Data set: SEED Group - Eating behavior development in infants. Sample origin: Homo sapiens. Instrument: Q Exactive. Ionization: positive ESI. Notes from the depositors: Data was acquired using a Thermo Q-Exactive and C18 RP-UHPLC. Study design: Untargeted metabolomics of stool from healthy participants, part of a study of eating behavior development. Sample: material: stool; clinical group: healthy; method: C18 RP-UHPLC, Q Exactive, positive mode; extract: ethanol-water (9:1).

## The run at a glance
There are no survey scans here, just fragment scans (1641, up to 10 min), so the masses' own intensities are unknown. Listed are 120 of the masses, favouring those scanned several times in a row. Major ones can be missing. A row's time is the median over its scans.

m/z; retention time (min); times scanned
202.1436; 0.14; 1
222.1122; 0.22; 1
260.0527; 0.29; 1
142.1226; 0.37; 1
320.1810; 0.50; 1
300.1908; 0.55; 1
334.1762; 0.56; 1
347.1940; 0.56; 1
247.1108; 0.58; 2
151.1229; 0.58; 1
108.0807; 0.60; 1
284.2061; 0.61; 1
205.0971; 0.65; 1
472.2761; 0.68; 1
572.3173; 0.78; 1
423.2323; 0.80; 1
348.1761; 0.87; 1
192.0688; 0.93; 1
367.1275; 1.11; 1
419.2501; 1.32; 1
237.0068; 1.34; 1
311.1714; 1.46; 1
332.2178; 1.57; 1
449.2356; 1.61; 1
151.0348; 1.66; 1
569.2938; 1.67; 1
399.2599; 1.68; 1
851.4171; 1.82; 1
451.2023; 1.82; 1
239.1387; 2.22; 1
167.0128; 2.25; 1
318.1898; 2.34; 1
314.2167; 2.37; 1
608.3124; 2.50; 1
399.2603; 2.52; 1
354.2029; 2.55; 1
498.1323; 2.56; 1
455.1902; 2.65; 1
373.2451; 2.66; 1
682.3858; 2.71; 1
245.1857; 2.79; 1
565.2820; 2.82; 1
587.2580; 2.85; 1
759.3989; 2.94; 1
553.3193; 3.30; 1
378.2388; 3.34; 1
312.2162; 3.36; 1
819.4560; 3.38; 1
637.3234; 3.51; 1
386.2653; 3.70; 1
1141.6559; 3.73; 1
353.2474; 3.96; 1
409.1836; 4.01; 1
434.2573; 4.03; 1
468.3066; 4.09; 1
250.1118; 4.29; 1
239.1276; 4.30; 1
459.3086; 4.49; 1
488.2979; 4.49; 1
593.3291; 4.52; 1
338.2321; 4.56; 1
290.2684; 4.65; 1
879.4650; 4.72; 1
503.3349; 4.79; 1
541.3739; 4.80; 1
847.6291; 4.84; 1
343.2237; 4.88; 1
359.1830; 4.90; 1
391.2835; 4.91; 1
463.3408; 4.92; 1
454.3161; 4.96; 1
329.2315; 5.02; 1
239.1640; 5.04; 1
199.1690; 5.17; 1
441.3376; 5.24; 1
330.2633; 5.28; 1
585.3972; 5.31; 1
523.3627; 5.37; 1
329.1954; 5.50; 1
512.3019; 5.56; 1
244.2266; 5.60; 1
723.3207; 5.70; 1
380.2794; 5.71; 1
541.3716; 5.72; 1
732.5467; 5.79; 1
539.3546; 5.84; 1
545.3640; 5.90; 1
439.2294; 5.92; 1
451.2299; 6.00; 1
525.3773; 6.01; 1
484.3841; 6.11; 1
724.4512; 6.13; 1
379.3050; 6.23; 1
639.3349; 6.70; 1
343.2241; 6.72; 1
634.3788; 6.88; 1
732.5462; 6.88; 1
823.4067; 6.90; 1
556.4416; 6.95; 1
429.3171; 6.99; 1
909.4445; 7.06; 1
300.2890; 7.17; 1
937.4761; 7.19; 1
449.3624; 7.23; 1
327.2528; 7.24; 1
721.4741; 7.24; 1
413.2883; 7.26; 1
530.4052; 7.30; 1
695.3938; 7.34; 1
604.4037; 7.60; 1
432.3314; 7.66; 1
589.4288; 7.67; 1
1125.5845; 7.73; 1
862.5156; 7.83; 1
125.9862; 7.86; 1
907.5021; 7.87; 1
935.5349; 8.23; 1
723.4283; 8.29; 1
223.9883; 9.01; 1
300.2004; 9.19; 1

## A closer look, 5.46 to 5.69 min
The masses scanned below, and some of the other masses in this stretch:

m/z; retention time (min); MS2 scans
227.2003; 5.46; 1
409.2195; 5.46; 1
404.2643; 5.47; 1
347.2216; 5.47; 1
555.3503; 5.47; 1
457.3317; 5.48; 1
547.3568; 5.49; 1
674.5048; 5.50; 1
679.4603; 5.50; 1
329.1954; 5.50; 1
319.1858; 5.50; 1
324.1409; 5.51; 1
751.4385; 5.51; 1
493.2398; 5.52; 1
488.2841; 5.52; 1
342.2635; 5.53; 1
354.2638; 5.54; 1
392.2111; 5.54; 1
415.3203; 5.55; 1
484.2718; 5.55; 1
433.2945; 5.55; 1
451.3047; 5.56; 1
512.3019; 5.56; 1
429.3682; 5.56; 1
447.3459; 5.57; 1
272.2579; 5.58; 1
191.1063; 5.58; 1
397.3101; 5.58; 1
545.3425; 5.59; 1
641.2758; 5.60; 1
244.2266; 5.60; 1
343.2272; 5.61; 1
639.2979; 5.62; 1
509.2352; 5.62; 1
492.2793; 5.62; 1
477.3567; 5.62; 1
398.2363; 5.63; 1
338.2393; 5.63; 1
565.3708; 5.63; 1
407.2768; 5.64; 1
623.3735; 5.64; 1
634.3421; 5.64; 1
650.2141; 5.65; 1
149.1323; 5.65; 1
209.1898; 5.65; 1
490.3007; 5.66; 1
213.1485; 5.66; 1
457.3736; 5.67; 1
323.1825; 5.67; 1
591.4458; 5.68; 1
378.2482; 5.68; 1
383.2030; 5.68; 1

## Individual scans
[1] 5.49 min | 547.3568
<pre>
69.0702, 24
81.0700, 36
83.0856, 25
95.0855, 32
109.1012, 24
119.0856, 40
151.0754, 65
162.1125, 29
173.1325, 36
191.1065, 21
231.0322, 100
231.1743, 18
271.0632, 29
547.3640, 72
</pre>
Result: Tentative formulas, best first: C31H51N2O4S+, score 0.19. Small ions: 173.1325 C13H17+, 162.1125 C7H16NO3+, 119.0856 C9H11+, 109.1012 C8H13+, 95.0855 C7H11+, 83.0856 C6H11+, 81.0700 C6H9+, 69.0702 C5H9+.

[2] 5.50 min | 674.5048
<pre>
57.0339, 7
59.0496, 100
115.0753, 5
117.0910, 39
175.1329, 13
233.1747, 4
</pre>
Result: C33H68O12, seen as [M+NH4]+; assigned to PPG (11), CC(O)COC(C)COC(C)COC(C)COC(C)COC(C)COC(C)COC(C)COC(C)COC(C)COC(C)CO. Estimated probability 0.94.
Peak formulas, by exact mass:
  m/z 233.1747 C12H25O4+
  m/z 175.1329 C9H19O3+
  m/z 117.0910 C6H13O2+
  m/z 115.0753 C6H11O2+
  m/z 59.0496 C3H7O+
  m/z 57.0339 C3H5O+
Ranked candidates for C33H68O12 [M+NH4]+:
  PPG (11), CC(O)COC(C)COC(C)COC(C)COC(C)COC(C)COC(C)COC(C)COC(C)COC(C)COC(C)CO, p=94%
  none of these, p=6%

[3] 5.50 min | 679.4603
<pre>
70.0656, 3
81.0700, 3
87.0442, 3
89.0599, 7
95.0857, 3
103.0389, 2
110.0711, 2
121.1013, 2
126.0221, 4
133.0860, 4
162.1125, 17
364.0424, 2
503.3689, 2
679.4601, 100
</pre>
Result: Appears at about the same time as scan 2, and the two masses fit one molecule, C33H68O12, as [M+NH4]+ there and [M+Na]+ here. From this scan alone: Small ions: 162.1125 C7H16NO3+, 133.0860 C6H13O3+, 121.1013 C9H13+, 110.0711 C5H8N3+, 103.0389 C4H7O3+, 95.0857 C7H11+, 89.0599 C4H9O2+, 87.0442 C4H7O2+, 81.0700 C6H9+, 70.0656 C4H8N+.

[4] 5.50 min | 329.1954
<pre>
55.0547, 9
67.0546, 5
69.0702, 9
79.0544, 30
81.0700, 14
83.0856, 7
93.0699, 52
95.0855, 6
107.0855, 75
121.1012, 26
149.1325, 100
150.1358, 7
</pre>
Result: C17H29O6+; most likely C17H28O6 as [M+H]+. No structure assigned. Estimated probability 0.87.
Peak formulas, by exact mass:
  m/z 149.1325 C11H17+
  m/z 121.1012 C9H13+
  m/z 107.0855 C8H11+
  m/z 95.0855 C7H11+
  m/z 93.0699 C7H9+
  m/z 83.0856 C6H11+
  m/z 81.0700 C6H9+
  m/z 79.0544 C6H7+
  m/z 69.0702 C5H9+
  m/z 67.0546 C5H7+
  m/z 55.0547 C4H7+

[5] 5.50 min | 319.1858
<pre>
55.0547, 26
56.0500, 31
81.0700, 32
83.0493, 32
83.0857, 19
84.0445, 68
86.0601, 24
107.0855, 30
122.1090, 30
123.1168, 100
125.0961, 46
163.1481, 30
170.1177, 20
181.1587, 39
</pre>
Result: C14H27N2O6+; most likely C14H23NO6 as [M+NH4]+. No structure assigned. Another ion of the same compound would help confirm this. Estimated probability 0.90.
Peak formulas, by exact mass:
  m/z 181.1587 C12H21O+
  m/z 170.1177 C9H16NO2+
  m/z 163.1481 C12H19+
  m/z 125.0961 C8H13O+
  m/z 123.1168 C9H15+
  m/z 107.0855 C8H11+
  m/z 86.0601 C4H8NO+
  m/z 84.0445 C4H6NO+
  m/z 83.0857 C6H11+
  m/z 83.0493 C5H7O+
  m/z 81.0700 C6H9+
  m/z 56.0500 C3H6N+
  m/z 55.0547 C4H7+

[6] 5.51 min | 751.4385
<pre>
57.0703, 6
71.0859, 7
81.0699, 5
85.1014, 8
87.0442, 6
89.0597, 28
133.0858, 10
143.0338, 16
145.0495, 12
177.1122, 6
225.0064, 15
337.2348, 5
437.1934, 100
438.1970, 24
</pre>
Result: Small ions: 89.0597 C4H9O2+, 87.0442 C4H7O2+, 85.1014 C6H13+, 71.0859 C5H11+, 57.0703 C4H9+.

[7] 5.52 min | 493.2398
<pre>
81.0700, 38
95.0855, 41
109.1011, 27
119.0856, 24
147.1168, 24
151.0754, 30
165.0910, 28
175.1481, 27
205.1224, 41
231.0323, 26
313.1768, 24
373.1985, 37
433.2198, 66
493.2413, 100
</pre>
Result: Tentative formulas, best first: C21H37N2O11+, score 0.19. Neutral losses: C2H4O2 to 433.2198, C6H12O6 to 313.1768. Small ions: 147.1168 C11H15+, 119.0856 C9H11+, 109.1011 C8H13+, 95.0855 C7H11+, 81.0700 C6H9+.

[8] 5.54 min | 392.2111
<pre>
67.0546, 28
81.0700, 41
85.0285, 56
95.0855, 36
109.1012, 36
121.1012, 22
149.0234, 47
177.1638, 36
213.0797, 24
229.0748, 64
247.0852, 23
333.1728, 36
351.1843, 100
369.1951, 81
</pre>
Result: Small ions: 121.1012 C9H13+, 109.1012 C8H13+, 95.0855 C7H11+, 85.0285 C4H5O2+, 81.0700 C6H9+, 67.0546 C5H7+.

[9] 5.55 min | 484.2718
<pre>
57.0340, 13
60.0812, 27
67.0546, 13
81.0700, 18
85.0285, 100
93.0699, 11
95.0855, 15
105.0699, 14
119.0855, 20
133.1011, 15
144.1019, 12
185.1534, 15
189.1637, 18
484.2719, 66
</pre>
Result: Tentative formulas, best first: C25H42NO6S+, score 0.85. Under C25H42NO6S+: assigned product ions: 189.1637 C14H21+, 185.1534 C11H21O2+, 144.1019 C7H14NO2+, 133.1011 C10H13+, 119.0855 C9H11+, 105.0699 C8H9+, 95.0855 C7H11+, 93.0699 C7H9+, 85.0285 C4H5O2+, 81.0700 C6H9+, 67.0546 C5H7+, 60.0812 C3H10N+, 57.0340 C3H5O+.

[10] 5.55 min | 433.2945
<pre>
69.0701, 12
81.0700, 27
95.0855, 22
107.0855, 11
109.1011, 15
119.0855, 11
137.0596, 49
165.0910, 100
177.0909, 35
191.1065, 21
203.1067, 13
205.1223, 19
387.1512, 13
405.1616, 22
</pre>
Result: Composition C26H41O5+; not identified further. Estimated probability 0.99.
Peak formulas, by exact mass:
  m/z 205.1223 C13H17O2+
  m/z 203.1067 C13H15O2+
  m/z 191.1065 C12H15O2+
  m/z 177.0909 C11H13O2+
  m/z 165.0910 C10H13O2+
  m/z 137.0596 C8H9O2+
  m/z 119.0855 C9H11+
  m/z 109.1011 C8H13+
  m/z 107.0855 C8H11+
  m/z 95.0855 C7H11+
  m/z 81.0700 C6H9+
  m/z 69.0701 C5H9+

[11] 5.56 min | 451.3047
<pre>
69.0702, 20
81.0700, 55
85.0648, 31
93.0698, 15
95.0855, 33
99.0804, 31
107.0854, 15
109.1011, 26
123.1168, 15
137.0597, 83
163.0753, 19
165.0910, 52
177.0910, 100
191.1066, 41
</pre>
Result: Ion formula probably C26H43O6+. Estimated probability 0.74.
Peak formulas, by exact mass:
  m/z 191.1066 C12H15O2+
  m/z 177.0910 C11H13O2+
  m/z 165.0910 C10H13O2+
  m/z 163.0753 C10H11O2+
  m/z 137.0597 C8H9O2+
  m/z 123.1168 C9H15+
  m/z 109.1011 C8H13+
  m/z 107.0854 C8H11+
  m/z 99.0804 C6H11O+
  m/z 95.0855 C7H11+
  m/z 93.0698 C7H9+
  m/z 85.0648 C5H9O+
  m/z 81.0700 C6H9+
  m/z 69.0702 C5H9+

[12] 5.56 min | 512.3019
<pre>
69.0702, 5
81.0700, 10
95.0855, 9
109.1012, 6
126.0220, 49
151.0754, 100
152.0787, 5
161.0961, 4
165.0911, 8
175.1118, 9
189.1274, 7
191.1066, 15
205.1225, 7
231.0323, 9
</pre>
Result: C27H46NO6S+; most likely C27H45NO6S as [M+H]+. No structure assigned. Estimated probability 0.81.
Peak formulas, by exact mass:
  m/z 231.0323 C9H11O5S+
  m/z 205.1225 C13H17O2+
  m/z 191.1066 C12H15O2+
  m/z 189.1274 C13H17O+
  m/z 175.1118 C12H15O+
  m/z 165.0911 C10H13O2+
  m/z 161.0961 C11H13O+
  m/z 151.0754 C9H11O2+
  m/z 126.0220 C2H8NO3S+
  m/z 109.1012 C8H13+
  m/z 95.0855 C7H11+
  m/z 81.0700 C6H9+
  m/z 69.0702 C5H9+
Ranked candidates for C27H45NO6S [M+H]+:
  Cc1c(O)cc2c(c1C)OC(C)(CCCC(C)CCCC(C)CCC(=O)NCCS(=O)(=O)O)CC2 (in silico), p=17%
  none of these, p=83%

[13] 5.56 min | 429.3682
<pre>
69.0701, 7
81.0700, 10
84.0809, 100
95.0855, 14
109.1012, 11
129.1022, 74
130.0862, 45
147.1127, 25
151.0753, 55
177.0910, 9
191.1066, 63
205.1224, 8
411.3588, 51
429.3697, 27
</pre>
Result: C24H49N2O4+; most likely C24H48N2O4 as [M+H]+. No structure assigned. Estimated probability 0.97.
Peak formulas, by exact mass:
  m/z 429.3697 C24H49N2O4+ (precursor)
  m/z 411.3588 C24H47N2O3+ loss of H2O
  m/z 205.1224 C13H17O2+
  m/z 191.1066 C12H15O2+
  m/z 177.0910 C11H13O2+
  m/z 151.0753 C9H11O2+
  m/z 147.1127 C6H15N2O2+
  m/z 130.0862 C6H12NO2+
  m/z 129.1022 C6H13N2O+
  m/z 109.1012 C8H13+
  m/z 95.0855 C7H11+
  m/z 84.0809 C5H10N+
  m/z 81.0700 C6H9+
  m/z 69.0701 C5H9+
Ranked candidates for C24H48N2O4 [M+H]+:
  6-amino-2-(12-hydroxyoctadecanoylamino)hexanoic acid, CCCCCCC(O)CCCCCCCCCCC(=O)NC(CCCCN)C(=O)O, p=24%
  CCCCCCCCCCCCCCCC(O)CC(=O)NC(CCCCN)C(=O)O (in silico), p=5%
  none of these, p=71%

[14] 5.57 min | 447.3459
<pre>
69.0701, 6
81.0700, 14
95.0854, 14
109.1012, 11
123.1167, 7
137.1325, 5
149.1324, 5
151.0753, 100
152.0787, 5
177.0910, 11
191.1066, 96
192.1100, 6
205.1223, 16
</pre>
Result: Tentatively 13'-Carboxy-gamma-tocopherol, Cc1c(O)cc2c(c1C)OC(C)(CCCC(C)CCCC(C)CCCC(C)C(=O)O)CC2 or a related isomer (C28H46O4, [M+H]+). Estimated probability 0.53.
Peak formulas, by exact mass:
  m/z 205.1223 C13H17O2+
  m/z 191.1066 C12H15O2+
  m/z 177.0910 C11H13O2+
  m/z 151.0753 C9H11O2+
  m/z 149.1324 C11H17+
  m/z 137.1325 C10H17+
  m/z 123.1167 C9H15+
  m/z 109.1012 C8H13+
  m/z 95.0854 C7H11+
  m/z 81.0700 C6H9+
  m/z 69.0701 C5H9+

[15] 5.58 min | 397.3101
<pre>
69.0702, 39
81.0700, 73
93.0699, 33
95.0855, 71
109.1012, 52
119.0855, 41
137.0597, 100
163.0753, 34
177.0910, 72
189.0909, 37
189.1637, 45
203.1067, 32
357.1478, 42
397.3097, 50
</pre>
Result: [M+H]+ of C27H40O2, probably delta-Tocotrienol, CC(C)=CCCC(C)=CCCC(C)=CCCC1(C)CCc2cc(O)cc(C)c2O1. Estimated probability 0.77. Class: Prenol lipids.
Peak formulas, by exact mass:
  m/z 397.3097 C27H41O2+ (precursor)
  m/z 203.1067 C13H15O2+
  m/z 189.1637 C14H21+
  m/z 189.0909 C12H13O2+
  m/z 177.0910 C11H13O2+ from *C1(C)CCc2cc(O)cc(C)c2O1
  m/z 163.0753 C10H11O2+
  m/z 137.0597 C8H9O2+
  m/z 119.0855 C9H11+
  m/z 109.1012 C8H13+
  m/z 95.0855 C7H11+
  m/z 93.0699 C7H9+
  m/z 81.0700 C6H9+
  m/z 69.0702 C5H9+ from *CC=C(C)C
Ranked candidates:
  delta-Tocotrienol, CC(C)=CCCC(C)=CCCC(C)=CCCC1(C)CCc2cc(O)cc(C)c2O1 as [M+H]+, p=77%
  CC(C)=CCCC(C)=CCCC(C)=CCCC(C)(O)CCc1cc(O)cc(C)c1O as [M+H-H2O]+, p=4%
  none of these, p=19%

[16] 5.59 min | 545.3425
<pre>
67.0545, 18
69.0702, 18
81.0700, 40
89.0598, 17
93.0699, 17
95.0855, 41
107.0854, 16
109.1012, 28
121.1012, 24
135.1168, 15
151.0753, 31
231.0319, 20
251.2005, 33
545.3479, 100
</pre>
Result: Ion formula probably C30H50NaO7+. Another ion of the same compound would help confirm this. Estimated probability 0.55.
Peak formulas, by exact mass:
  m/z 545.3479 C30H50NaO7+ (precursor)
  m/z 251.2005 C16H27O2+
  m/z 151.0753 C9H11O2+
  m/z 135.1168 C10H15+
  m/z 121.1012 C9H13+
  m/z 109.1012 C8H13+
  m/z 107.0854 C8H11+
  m/z 95.0855 C7H11+
  m/z 93.0699 C7H9+
  m/z 81.0700 C6H9+
  m/z 69.0702 C5H9+
  m/z 67.0545 C5H7+

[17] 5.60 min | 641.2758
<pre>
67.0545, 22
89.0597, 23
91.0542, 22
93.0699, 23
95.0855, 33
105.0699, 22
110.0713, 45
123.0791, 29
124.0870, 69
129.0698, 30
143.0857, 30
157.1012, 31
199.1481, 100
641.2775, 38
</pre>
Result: Small ions: 157.1012 C12H13+, 143.0857 C11H11+, 129.0698 C10H9+, 124.0870 C6H10N3+, 110.0713 C5H8N3+, 105.0699 C8H9+, 95.0855 C7H11+, 93.0699 C7H9+, 91.0542 C7H7+, 89.0597 C4H9O2+, 67.0545 C5H7+.

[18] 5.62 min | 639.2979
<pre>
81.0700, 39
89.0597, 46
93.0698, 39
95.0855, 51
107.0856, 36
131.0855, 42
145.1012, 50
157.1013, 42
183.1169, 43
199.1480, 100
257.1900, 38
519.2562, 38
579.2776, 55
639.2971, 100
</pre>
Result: C30H48NaO13+; most likely C30H48O13 as [M+Na]+. No structure assigned. Another ion of the same compound would help confirm this. Estimated probability 0.90.
Peak formulas, by exact mass:
  m/z 639.2971 C30H48NaO13+ (precursor)
  m/z 579.2776 C28H44NaO11+ loss of C2H4O2
  m/z 257.1900 C18H25O+
  m/z 199.1480 C15H19+
  m/z 183.1169 C14H15+
  m/z 157.1013 C12H13+
  m/z 145.1012 C11H13+
  m/z 131.0855 C10H11+
  m/z 107.0856 C8H11+
  m/z 95.0855 C7H11+
  m/z 93.0698 C7H9+
  m/z 89.0597 C4H9O2+
  m/z 81.0700 C6H9+

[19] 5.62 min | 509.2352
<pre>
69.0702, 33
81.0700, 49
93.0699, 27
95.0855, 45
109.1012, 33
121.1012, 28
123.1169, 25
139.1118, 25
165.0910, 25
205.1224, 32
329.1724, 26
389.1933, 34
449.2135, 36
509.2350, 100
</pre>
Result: C24H38NaO10+; most likely C24H38O10 as [M+Na]+. No structure assigned. Estimated probability 0.85.
Peak formulas, by exact mass:
  m/z 509.2350 C24H38NaO10+ (precursor)
  m/z 449.2135 C22H34NaO8+ loss of C2H4O2
  m/z 389.1933 C20H30NaO6+
  m/z 329.1724 C18H26NaO4+
  m/z 205.1224 C13H17O2+
  m/z 165.0910 C10H13O2+
  m/z 139.1118 C9H15O+
  m/z 123.1169 C9H15+
  m/z 121.1012 C9H13+
  m/z 109.1012 C8H13+
  m/z 95.0855 C7H11+
  m/z 93.0699 C7H9+
  m/z 81.0700 C6H9+
  m/z 69.0702 C5H9+

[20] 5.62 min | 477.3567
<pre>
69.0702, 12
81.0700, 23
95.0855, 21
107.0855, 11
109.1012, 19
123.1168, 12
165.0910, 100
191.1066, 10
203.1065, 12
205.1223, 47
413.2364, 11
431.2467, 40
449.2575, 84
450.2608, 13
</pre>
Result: C29H49O5+; most likely C29H48O5 as [M+H]+. No structure assigned. Estimated probability 0.93.
Peak formulas, by exact mass:
  m/z 205.1223 C13H17O2+
  m/z 203.1065 C13H15O2+
  m/z 191.1066 C12H15O2+
  m/z 165.0910 C10H13O2+
  m/z 123.1168 C9H15+
  m/z 109.1012 C8H13+
  m/z 107.0855 C8H11+
  m/z 95.0855 C7H11+
  m/z 81.0700 C6H9+
  m/z 69.0702 C5H9+

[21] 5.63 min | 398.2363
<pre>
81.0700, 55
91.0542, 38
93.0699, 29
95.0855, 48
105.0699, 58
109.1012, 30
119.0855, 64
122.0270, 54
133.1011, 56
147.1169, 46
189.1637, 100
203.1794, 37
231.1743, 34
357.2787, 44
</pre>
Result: Composition C21H36NO4S+; not identified further. This scan alone may not settle the call. Estimated probability 0.90.
Peak formulas, by exact mass:
  m/z 231.1743 C16H23O+
  m/z 203.1794 C15H23+
  m/z 189.1637 C14H21+
  m/z 147.1169 C11H15+
  m/z 133.1011 C10H13+
  m/z 122.0270 C3H8NO2S+
  m/z 119.0855 C9H11+
  m/z 109.1012 C8H13+
  m/z 105.0699 C8H9+
  m/z 95.0855 C7H11+
  m/z 93.0699 C7H9+
  m/z 91.0542 C7H7+
  m/z 81.0700 C6H9+

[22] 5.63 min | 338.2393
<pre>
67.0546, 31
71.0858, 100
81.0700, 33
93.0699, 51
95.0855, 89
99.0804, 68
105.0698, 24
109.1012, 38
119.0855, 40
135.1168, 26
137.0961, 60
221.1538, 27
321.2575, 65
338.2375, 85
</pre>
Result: Small ions: 137.0961 C9H13O+, 135.1168 C10H15+, 119.0855 C9H11+, 109.1012 C8H13+, 105.0698 C8H9+, 99.0804 C6H11O+, 95.0855 C7H11+, 93.0699 C7H9+, 81.0700 C6H9+, 71.0858 C5H11+, 67.0546 C5H7+.

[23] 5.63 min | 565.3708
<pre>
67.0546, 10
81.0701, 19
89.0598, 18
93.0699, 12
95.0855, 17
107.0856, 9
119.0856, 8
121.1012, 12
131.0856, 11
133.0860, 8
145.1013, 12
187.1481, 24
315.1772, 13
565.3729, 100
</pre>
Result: Tentative formulas, best first: C30H54NaO8+, score 0.15. Small ions: 145.1013 C11H13+, 133.0860 C6H13O3+, 131.0856 C10H11+, 121.1012 C9H13+, 119.0856 C9H11+, 107.0856 C8H11+, 95.0855 C7H11+, 93.0699 C7H9+, 89.0598 C4H9O2+, 81.0701 C6H9+, 67.0546 C5H7+.

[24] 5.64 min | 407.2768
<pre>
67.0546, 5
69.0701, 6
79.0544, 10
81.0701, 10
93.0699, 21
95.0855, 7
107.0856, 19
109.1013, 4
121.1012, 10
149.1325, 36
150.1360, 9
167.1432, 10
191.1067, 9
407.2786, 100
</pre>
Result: Composition C24H39O5+; not identified further. Estimated probability 0.98.
Peak formulas, by exact mass:
  m/z 407.2786 C24H39O5+ (precursor)
  m/z 191.1067 C12H15O2+
  m/z 167.1432 C11H19O+
  m/z 149.1325 C11H17+
  m/z 121.1012 C9H13+
  m/z 109.1013 C8H13+
  m/z 107.0856 C8H11+
  m/z 95.0855 C7H11+
  m/z 93.0699 C7H9+
  m/z 81.0701 C6H9+
  m/z 79.0544 C6H7+
  m/z 69.0701 C5H9+
  m/z 67.0546 C5H7+

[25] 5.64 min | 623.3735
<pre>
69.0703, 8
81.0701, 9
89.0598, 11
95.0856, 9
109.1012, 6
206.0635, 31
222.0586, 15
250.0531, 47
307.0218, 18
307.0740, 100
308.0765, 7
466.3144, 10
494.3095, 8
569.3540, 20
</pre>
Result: Small ions: 109.1012 C8H13+, 95.0856 C7H11+, 89.0598 C4H9O2+, 81.0701 C6H9+, 69.0703 C5H9+.

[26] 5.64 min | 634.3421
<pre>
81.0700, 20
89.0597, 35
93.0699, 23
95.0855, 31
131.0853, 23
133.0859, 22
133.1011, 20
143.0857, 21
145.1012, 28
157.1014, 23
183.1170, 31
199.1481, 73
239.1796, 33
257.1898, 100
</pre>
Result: Elutes with scan 18, and the two masses fit one molecule, C30H48O13, as [M+Na]+ there and [M+NH4]+ here. That would make the ion C30H52NO13+.
Peak formulas, by exact mass:
  m/z 257.1898 C18H25O+
  m/z 239.1796 C18H23+
  m/z 199.1481 C15H19+
  m/z 183.1170 C14H15+
  m/z 157.1014 C12H13+
  m/z 145.1012 C11H13+
  m/z 143.0857 C11H11+
  m/z 133.1011 C10H13+
  m/z 133.0859 C6H13O3+
  m/z 131.0853 C10H11+
  m/z 95.0855 C7H11+
  m/z 93.0699 C7H9+
  m/z 89.0597 C4H9O2+
  m/z 81.0700 C6H9+

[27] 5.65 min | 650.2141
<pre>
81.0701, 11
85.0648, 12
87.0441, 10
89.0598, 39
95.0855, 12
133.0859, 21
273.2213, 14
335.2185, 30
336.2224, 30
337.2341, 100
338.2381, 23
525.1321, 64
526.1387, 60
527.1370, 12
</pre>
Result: Small ions: 133.0859 C6H13O3+, 95.0855 C7H11+, 89.0598 C4H9O2+, 87.0441 C4H7O2+, 85.0648 C5H9O+, 81.0701 C6H9+.

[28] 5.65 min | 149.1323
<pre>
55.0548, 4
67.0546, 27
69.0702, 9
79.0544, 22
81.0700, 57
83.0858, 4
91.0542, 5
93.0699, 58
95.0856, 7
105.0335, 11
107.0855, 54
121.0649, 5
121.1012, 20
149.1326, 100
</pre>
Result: Composition C11H17+; not identified further. Estimated probability 1.00.
Peak formulas, by exact mass:
  m/z 149.1326 C11H17+ (precursor)
  m/z 121.1012 C9H13+ loss of C2H4
  m/z 107.0855 C8H11+ loss of C3H6
  m/z 95.0856 C7H11+ loss of C4H6
  m/z 93.0699 C7H9+ loss of C4H8
  m/z 91.0542 C7H7+ loss of C4H10
  m/z 83.0858 C6H11+ loss of C5H6
  m/z 81.0700 C6H9+ loss of C5H8
  m/z 79.0544 C6H7+ loss of C5H10
  m/z 69.0702 C5H9+ loss of C6H8
  m/z 67.0546 C5H7+ loss of C6H10
  m/z 55.0548 C4H7+ loss of C7H10

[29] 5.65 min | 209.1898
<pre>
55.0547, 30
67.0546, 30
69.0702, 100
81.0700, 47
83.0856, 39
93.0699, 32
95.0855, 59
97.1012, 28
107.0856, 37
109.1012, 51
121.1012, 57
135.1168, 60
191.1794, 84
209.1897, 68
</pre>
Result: Composition C14H25O+; not identified further. Estimated probability 1.00.
Peak formulas, by exact mass:
  m/z 209.1897 C14H25O+ (precursor)
  m/z 191.1794 C14H23+ loss of H2O
  m/z 135.1168 C10H15+ loss of C4H10O
  m/z 121.1012 C9H13+ loss of C5H12O
  m/z 109.1012 C8H13+
  m/z 107.0856 C8H11+
  m/z 97.1012 C7H13+
  m/z 95.0855 C7H11+
  m/z 93.0699 C7H9+
  m/z 83.0856 C6H11+
  m/z 81.0700 C6H9+
  m/z 69.0702 C5H9+
  m/z 67.0546 C5H7+
  m/z 55.0547 C4H7+

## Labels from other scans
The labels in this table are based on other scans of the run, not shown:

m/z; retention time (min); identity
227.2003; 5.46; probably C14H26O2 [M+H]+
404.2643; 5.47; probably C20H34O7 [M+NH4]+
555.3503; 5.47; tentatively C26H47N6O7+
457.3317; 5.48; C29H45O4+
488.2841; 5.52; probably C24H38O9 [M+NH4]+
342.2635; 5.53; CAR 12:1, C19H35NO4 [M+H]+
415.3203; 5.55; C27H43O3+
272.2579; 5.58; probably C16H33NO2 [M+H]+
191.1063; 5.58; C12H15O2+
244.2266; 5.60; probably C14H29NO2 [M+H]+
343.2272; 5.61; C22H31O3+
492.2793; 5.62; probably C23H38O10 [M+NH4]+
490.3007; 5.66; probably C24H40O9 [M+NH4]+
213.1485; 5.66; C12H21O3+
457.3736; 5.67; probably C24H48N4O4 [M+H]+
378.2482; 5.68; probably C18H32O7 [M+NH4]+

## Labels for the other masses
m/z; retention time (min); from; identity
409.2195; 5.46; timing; probably [M+Na]+ of the molecule that gives 404.2643 (C20H34O7)
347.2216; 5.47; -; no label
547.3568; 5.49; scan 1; no label
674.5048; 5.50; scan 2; PPG (11), C33H68O12 [M+NH4]+, usually a lab contaminant
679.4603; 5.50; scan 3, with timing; probably [M+Na]+ of the molecule that gives 674.5048 (PPG (11)), usually a lab contaminant
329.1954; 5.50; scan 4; probably C17H28O6 [M+H]+
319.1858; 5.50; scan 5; probably C14H23NO6 [M+NH4]+
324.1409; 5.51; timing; probably [M+Na]+ of the molecule that gives 319.1858 (C14H23NO6)
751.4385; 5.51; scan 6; no label
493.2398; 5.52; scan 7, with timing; probably [M+Na]+ of the molecule that gives 488.2841 (C24H38O9)
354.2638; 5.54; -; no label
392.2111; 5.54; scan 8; no label
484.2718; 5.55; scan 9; no label
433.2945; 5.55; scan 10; C26H41O5+
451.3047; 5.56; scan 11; tentatively C26H43O6+
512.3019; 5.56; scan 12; probably C27H45NO6S [M+H]+
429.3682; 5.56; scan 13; probably C24H48N2O4 [M+H]+
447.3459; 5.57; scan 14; tentatively 13'-Carboxy-gamma-tocopherol or an isomer, C28H46O4 [M+H]+
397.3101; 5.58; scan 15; likely delta-Tocotrienol, C27H40O2 [M+H]+
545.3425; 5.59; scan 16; tentatively C30H50NaO7+
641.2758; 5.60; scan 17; no label
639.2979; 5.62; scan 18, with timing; probably [M+Na]+ of the molecule that gives 634.3421 (C30H48O13)
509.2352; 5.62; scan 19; probably C24H38O10 [M+Na]+
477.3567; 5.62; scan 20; probably C29H48O5 [M+H]+
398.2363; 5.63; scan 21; probably C21H36NO4S+
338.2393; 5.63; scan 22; no label
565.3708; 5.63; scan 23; no label
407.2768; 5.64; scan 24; C24H39O5+
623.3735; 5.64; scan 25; no label
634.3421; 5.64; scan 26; probably C30H48O13 [M+NH4]+
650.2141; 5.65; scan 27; no label
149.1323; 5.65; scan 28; C11H17+
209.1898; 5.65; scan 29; C14H25O+
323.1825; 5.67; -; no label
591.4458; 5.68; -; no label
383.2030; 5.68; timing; probably [M+Na]+ of the molecule that gives 378.2482 (C18H32O7)

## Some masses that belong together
- At 5.47 min, 2 masses probably come from one molecule, C20H34O7: 404.2643 [M+NH4]+ and 409.2195 [M+Na]+.
- At 5.50 min, 2 masses probably come from one molecule, PPG (11) (C33H68O12), usually a lab contaminant: 674.5048 [M+NH4]+ and 679.4603 [M+Na]+.
- At 5.50 min, 2 masses probably come from one molecule, C14H23NO6: 319.1858 [M+NH4]+ and 324.1409 [M+Na]+.
- At 5.52 min, 2 masses probably come from one molecule, C24H38O9: 488.2841 [M+NH4]+ and 493.2398 [M+Na]+.
- At 5.64 min, 2 masses probably come from one molecule, C30H48O13: 634.3421 [M+NH4]+ and 639.2979 [M+Na]+.
- At 5.68 min, 2 masses probably come from one molecule, C18H32O7: 378.2482 [M+NH4]+ and 383.2030 [M+Na]+.